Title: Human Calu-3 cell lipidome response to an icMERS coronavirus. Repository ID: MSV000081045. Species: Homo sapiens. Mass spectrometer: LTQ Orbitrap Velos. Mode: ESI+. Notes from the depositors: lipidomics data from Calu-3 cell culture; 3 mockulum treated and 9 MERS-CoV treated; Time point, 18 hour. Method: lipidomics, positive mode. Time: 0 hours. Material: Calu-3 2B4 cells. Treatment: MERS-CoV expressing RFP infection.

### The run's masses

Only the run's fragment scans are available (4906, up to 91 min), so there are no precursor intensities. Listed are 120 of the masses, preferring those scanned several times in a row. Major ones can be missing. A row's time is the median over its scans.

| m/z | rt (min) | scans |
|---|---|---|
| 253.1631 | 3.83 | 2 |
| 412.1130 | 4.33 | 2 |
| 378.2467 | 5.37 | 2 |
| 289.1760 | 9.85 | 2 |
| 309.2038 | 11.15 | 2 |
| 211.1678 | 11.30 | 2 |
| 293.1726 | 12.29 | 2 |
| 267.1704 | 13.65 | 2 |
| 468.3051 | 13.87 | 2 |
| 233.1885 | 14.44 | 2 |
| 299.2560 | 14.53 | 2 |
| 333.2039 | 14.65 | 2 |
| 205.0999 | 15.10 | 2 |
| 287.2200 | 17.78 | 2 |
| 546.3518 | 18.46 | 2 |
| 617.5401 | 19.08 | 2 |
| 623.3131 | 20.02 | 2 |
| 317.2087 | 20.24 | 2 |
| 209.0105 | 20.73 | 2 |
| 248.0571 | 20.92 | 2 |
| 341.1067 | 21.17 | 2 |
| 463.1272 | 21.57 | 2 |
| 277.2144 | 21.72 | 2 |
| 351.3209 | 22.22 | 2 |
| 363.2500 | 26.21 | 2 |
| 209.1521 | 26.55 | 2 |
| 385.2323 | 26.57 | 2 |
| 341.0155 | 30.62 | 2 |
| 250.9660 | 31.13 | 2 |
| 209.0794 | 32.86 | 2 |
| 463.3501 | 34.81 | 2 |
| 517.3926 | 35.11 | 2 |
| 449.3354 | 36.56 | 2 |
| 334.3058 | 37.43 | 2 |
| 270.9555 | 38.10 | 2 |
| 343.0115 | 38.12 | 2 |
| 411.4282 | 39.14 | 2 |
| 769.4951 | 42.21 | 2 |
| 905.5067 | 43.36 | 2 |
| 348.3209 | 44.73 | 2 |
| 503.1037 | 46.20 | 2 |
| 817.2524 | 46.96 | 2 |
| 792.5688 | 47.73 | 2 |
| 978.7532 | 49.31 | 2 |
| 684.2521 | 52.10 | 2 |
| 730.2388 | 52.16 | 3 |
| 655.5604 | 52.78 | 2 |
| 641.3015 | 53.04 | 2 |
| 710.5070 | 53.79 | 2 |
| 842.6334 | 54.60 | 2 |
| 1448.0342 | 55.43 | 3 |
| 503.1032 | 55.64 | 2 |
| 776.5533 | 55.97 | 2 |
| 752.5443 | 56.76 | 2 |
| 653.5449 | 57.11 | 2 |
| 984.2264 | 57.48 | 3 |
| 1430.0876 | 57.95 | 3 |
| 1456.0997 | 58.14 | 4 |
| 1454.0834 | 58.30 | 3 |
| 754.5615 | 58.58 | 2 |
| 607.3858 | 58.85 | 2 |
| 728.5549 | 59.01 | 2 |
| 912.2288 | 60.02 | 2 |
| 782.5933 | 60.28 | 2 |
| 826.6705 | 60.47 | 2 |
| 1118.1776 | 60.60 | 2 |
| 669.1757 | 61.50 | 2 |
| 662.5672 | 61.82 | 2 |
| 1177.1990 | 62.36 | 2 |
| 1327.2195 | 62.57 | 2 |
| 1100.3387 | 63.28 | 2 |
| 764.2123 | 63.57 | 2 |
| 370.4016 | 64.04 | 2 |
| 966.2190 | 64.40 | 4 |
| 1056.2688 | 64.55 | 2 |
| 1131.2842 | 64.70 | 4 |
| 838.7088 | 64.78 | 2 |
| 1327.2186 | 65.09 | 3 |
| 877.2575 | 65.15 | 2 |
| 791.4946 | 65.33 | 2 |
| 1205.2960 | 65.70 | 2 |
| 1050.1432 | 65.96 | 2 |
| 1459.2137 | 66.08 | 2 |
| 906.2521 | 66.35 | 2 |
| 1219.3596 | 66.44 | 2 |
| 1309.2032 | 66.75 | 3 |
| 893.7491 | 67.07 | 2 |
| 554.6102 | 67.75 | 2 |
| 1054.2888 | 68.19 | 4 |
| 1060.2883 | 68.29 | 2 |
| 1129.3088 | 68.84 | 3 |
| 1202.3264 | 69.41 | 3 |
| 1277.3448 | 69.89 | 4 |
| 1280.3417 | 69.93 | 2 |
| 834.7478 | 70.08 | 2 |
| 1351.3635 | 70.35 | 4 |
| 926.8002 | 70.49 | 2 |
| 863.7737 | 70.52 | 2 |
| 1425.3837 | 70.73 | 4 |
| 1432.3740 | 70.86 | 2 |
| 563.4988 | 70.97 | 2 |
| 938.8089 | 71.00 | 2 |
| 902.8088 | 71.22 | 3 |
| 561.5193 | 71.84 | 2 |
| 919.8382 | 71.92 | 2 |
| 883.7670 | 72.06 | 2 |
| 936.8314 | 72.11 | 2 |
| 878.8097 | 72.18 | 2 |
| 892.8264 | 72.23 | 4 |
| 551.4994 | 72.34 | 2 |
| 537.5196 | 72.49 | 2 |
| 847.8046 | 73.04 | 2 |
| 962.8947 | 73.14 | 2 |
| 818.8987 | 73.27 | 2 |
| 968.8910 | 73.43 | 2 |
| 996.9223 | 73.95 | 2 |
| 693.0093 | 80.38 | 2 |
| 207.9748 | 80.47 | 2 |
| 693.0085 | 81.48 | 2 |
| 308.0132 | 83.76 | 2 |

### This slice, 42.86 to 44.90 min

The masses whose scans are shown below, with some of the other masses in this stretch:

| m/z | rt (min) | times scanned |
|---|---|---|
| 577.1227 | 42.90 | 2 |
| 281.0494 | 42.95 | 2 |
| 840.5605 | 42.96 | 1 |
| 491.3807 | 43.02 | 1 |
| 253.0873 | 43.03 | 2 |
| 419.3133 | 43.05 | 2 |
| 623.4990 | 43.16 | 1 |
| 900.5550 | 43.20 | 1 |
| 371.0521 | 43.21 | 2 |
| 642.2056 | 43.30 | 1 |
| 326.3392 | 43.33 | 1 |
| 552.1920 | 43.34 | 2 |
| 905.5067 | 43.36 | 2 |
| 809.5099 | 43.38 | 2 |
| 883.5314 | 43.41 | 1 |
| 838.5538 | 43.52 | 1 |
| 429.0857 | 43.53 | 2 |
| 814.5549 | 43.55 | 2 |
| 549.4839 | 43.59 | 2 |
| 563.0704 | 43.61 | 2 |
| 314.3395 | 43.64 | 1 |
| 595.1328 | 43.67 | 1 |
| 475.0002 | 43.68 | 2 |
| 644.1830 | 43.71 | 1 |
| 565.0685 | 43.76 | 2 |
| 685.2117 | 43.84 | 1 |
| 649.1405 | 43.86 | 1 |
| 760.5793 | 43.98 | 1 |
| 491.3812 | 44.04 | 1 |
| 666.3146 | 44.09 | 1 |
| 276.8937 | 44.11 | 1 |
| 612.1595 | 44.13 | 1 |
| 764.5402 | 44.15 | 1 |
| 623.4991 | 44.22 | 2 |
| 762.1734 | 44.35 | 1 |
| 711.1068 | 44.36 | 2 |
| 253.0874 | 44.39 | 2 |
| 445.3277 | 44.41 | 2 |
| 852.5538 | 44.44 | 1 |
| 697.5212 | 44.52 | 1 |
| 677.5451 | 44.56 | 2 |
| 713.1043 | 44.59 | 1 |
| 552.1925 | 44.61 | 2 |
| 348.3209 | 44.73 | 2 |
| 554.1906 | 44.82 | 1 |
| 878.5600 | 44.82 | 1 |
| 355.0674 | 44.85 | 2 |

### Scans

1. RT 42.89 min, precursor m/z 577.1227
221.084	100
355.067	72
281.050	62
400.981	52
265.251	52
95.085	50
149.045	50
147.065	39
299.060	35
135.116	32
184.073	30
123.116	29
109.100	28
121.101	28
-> Small ions: 147.065 C6H11O4+, 135.116 C10H15+, 123.116 C9H15+, 109.100 C8H13+, 95.085 C7H11+.

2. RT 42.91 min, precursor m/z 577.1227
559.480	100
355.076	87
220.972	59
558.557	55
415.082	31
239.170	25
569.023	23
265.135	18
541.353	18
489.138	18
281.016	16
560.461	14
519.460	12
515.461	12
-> Likely siloxane background ion. This scan alone may not settle the call.

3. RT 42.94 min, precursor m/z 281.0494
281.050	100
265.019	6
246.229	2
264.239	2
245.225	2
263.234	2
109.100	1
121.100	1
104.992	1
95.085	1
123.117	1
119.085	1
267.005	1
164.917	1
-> Small ions: 119.085 C9H11+.

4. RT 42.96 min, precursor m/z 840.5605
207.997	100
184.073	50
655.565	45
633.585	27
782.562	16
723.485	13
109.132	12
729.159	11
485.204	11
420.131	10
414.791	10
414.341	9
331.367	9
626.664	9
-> Ion formula probably C46H81NO10P+. What was isolated is the M+2 isotope of that ion.

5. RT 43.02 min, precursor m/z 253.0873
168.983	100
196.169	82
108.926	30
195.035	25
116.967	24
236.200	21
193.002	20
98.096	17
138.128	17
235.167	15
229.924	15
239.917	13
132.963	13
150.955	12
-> No annotation.

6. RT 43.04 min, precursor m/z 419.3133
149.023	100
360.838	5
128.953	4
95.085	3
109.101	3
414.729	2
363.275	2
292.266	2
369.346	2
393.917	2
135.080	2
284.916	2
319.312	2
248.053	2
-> The ion is C26H43O4+. This scan alone may not settle the call.
Chance of each structure for C26H42O4 [M+H]+:
  Diisononyl phthalate, CC(C)CCCCCCOC(=O)c1ccccc1C(=O)OCCCCCCC(C)C, p=0.27
  Octyl decyl phthalate, CCCCCCCCCCOC(=O)c1ccccc1C(=O)OCCCCCCCC, p=0.06
  1-O-dodecyl 2-O-(4-methylpentyl) benzene-1,2-dicarboxylate, CCCCCCCCCCCCOC(=O)c1ccccc1C(=O)OCCCC(C)C, p=0.04
  Dinonyl phthalate, CCCCCCCCCOC(=O)c1ccccc1C(=O)OCCCCCCCCC, p=0.04
  2-O-butan-2-yl 1-O-tetradecyl benzene-1,2-dicarboxylate, CCCCCCCCCCCCCCOC(=O)c1ccccc1C(=O)OC(C)CC, p=0.03
  something else, p=0.56

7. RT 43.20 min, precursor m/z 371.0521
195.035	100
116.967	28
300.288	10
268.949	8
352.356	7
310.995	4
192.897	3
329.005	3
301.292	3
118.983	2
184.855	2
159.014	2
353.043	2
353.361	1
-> Likely metal adduct ion.

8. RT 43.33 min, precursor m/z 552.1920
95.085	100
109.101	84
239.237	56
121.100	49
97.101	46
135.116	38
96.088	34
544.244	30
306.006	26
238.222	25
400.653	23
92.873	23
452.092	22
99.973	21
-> Small ions: 135.116 C10H15+, 121.100 C9H13+, 109.101 C8H13+, 97.101 C7H13+, 95.085 C7H11+.

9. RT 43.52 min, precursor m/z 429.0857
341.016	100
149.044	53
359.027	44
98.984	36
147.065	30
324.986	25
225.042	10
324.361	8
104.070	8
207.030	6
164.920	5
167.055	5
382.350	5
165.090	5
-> Likely siloxane background ion.

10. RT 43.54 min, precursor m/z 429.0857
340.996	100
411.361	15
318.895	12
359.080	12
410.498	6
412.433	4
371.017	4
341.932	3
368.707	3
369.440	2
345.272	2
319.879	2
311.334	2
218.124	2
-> Likely siloxane background ion. This scan alone may not settle the call.

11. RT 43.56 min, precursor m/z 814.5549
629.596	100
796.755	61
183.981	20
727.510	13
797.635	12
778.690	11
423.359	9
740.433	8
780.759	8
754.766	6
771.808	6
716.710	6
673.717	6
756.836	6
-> Ion formula probably C44H81NO10P+. This scan alone may not settle the call.

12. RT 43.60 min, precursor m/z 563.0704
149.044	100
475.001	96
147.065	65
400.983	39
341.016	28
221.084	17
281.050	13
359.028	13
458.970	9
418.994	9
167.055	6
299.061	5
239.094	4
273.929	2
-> Likely siloxane background ion.

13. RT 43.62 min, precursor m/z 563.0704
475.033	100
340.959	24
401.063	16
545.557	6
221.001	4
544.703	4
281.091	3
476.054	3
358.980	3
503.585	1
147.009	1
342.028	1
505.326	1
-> Likely siloxane background ion. This scan alone may not settle the call.

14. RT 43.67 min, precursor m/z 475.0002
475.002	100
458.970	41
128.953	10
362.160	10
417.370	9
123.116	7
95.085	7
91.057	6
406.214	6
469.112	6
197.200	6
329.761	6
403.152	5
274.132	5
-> Small ions: 123.116 C9H15+, 95.085 C7H11+.

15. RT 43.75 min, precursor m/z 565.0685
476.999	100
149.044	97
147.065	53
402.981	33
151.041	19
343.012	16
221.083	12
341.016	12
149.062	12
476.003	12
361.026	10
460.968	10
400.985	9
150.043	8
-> Likely siloxane background ion.

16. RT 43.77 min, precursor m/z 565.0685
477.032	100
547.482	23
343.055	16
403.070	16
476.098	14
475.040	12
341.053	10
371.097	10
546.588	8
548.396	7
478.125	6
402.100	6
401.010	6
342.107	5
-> Likely siloxane background ion. This scan alone may not settle the call.

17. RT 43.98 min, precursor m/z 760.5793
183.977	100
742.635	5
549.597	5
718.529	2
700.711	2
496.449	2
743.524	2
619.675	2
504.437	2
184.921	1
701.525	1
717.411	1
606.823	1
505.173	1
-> The ion is C42H83NO8P+.

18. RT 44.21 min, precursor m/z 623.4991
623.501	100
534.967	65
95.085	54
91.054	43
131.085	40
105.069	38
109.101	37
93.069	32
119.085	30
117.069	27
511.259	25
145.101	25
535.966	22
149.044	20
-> The ion is C41H67O4+. Class: Glycerolipids.

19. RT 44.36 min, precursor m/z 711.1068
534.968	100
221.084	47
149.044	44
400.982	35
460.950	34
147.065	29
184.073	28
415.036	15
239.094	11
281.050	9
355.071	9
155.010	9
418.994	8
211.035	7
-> Likely siloxane background ion.

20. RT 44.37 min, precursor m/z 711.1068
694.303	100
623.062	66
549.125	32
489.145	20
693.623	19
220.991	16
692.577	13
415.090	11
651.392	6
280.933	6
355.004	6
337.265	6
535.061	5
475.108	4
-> Likely siloxane background ion. This scan alone may not settle the call.

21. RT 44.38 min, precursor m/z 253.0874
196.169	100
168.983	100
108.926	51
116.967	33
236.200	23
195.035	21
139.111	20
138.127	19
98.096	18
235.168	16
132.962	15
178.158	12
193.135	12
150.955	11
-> Small ions: 139.111 C9H15O+.

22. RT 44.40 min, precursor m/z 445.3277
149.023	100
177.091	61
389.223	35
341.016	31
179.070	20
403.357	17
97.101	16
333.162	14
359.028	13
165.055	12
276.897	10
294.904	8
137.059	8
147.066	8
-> Ion formula probably C28H45O4+. This scan alone may not settle the call.

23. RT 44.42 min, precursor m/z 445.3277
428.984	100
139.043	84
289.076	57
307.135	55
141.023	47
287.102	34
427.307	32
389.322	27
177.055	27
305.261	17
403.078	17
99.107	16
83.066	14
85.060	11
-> Ion formula probably C28H45O4+. This scan alone may not settle the call. Some main peaks are unassigned, so the spectrum may be mixed.

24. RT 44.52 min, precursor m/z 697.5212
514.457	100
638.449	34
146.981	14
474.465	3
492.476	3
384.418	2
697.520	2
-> [M+Na]+ of SM 32:1;O2, C37H75N2O6P.

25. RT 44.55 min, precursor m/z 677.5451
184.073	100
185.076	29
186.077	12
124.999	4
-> Likely inorganic or metal-containing ion. This scan alone may not settle the call.

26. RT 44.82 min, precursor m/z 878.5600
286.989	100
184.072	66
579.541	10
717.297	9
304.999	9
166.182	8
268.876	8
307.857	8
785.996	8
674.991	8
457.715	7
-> Lipid: PC 44:12 (C52H80NO8P, [M+H]+).

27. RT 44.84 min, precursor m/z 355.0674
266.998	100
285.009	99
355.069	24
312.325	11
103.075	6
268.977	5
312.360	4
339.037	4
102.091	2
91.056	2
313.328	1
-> Likely siloxane background ion.

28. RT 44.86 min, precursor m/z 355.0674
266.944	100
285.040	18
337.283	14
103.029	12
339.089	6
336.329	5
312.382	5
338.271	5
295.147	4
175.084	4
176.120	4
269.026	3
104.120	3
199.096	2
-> Likely siloxane background ion. This scan alone may not settle the call.

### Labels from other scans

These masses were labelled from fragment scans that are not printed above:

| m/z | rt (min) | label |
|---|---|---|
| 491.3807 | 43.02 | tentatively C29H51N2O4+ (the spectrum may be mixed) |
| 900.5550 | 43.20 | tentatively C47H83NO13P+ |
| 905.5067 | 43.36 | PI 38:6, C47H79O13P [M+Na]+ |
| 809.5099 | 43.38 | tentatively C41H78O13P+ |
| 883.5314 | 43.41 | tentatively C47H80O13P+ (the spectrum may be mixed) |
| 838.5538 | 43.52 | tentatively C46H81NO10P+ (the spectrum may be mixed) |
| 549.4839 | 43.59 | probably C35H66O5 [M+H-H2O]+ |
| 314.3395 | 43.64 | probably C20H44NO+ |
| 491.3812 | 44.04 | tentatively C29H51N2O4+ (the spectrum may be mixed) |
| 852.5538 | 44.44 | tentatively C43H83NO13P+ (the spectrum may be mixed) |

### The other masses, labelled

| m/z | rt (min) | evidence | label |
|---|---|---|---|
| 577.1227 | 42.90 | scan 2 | probably a siloxane background ion |
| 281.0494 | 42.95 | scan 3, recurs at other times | not assigned (perhaps background, or a peak's tail) |
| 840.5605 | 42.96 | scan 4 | perhaps an isotope peak of C46H81NO10P+ |
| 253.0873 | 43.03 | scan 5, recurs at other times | not assigned (perhaps background, or a peak's tail) |
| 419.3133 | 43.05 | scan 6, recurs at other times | probably C26H43O4+ (perhaps background, or a peak's tail) |
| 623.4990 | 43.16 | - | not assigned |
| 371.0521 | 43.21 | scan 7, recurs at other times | probably a metal adduct ion (perhaps background, or a peak's tail) |
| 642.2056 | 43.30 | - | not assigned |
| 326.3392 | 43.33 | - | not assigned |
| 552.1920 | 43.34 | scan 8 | not assigned |
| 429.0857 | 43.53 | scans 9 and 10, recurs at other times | probably a siloxane background ion (perhaps background, or a peak's tail) |
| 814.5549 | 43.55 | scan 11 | tentatively C44H81NO10P+ |
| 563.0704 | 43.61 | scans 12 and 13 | probably a siloxane background ion |
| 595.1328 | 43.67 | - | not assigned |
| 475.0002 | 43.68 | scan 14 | not assigned |
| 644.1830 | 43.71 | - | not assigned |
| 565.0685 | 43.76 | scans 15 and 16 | probably a siloxane background ion |
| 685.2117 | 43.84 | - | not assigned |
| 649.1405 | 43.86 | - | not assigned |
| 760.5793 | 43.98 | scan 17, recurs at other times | C42H83NO8P+ (perhaps background, or a peak's tail) |
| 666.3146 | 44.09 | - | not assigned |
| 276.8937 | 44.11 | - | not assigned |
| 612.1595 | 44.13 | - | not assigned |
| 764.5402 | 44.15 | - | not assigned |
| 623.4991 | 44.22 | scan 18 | C41H67O4+ |
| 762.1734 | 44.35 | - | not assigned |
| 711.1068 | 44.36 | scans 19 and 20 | probably a siloxane background ion |
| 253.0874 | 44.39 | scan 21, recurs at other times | not assigned (perhaps background, or a peak's tail) |
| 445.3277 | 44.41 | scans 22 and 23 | tentatively C28H45O4+ |
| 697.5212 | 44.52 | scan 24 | SM 32:1;O2, C37H75N2O6P [M+Na]+ |
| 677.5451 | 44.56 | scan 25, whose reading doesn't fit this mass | not assigned |
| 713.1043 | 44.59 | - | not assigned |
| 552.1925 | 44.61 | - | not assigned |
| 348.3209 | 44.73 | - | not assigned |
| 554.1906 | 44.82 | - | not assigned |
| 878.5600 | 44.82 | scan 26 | PC 44:12, C52H80NO8P [M+H]+ |
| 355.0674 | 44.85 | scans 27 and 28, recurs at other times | probably a siloxane background ion (perhaps background, or a peak's tail) |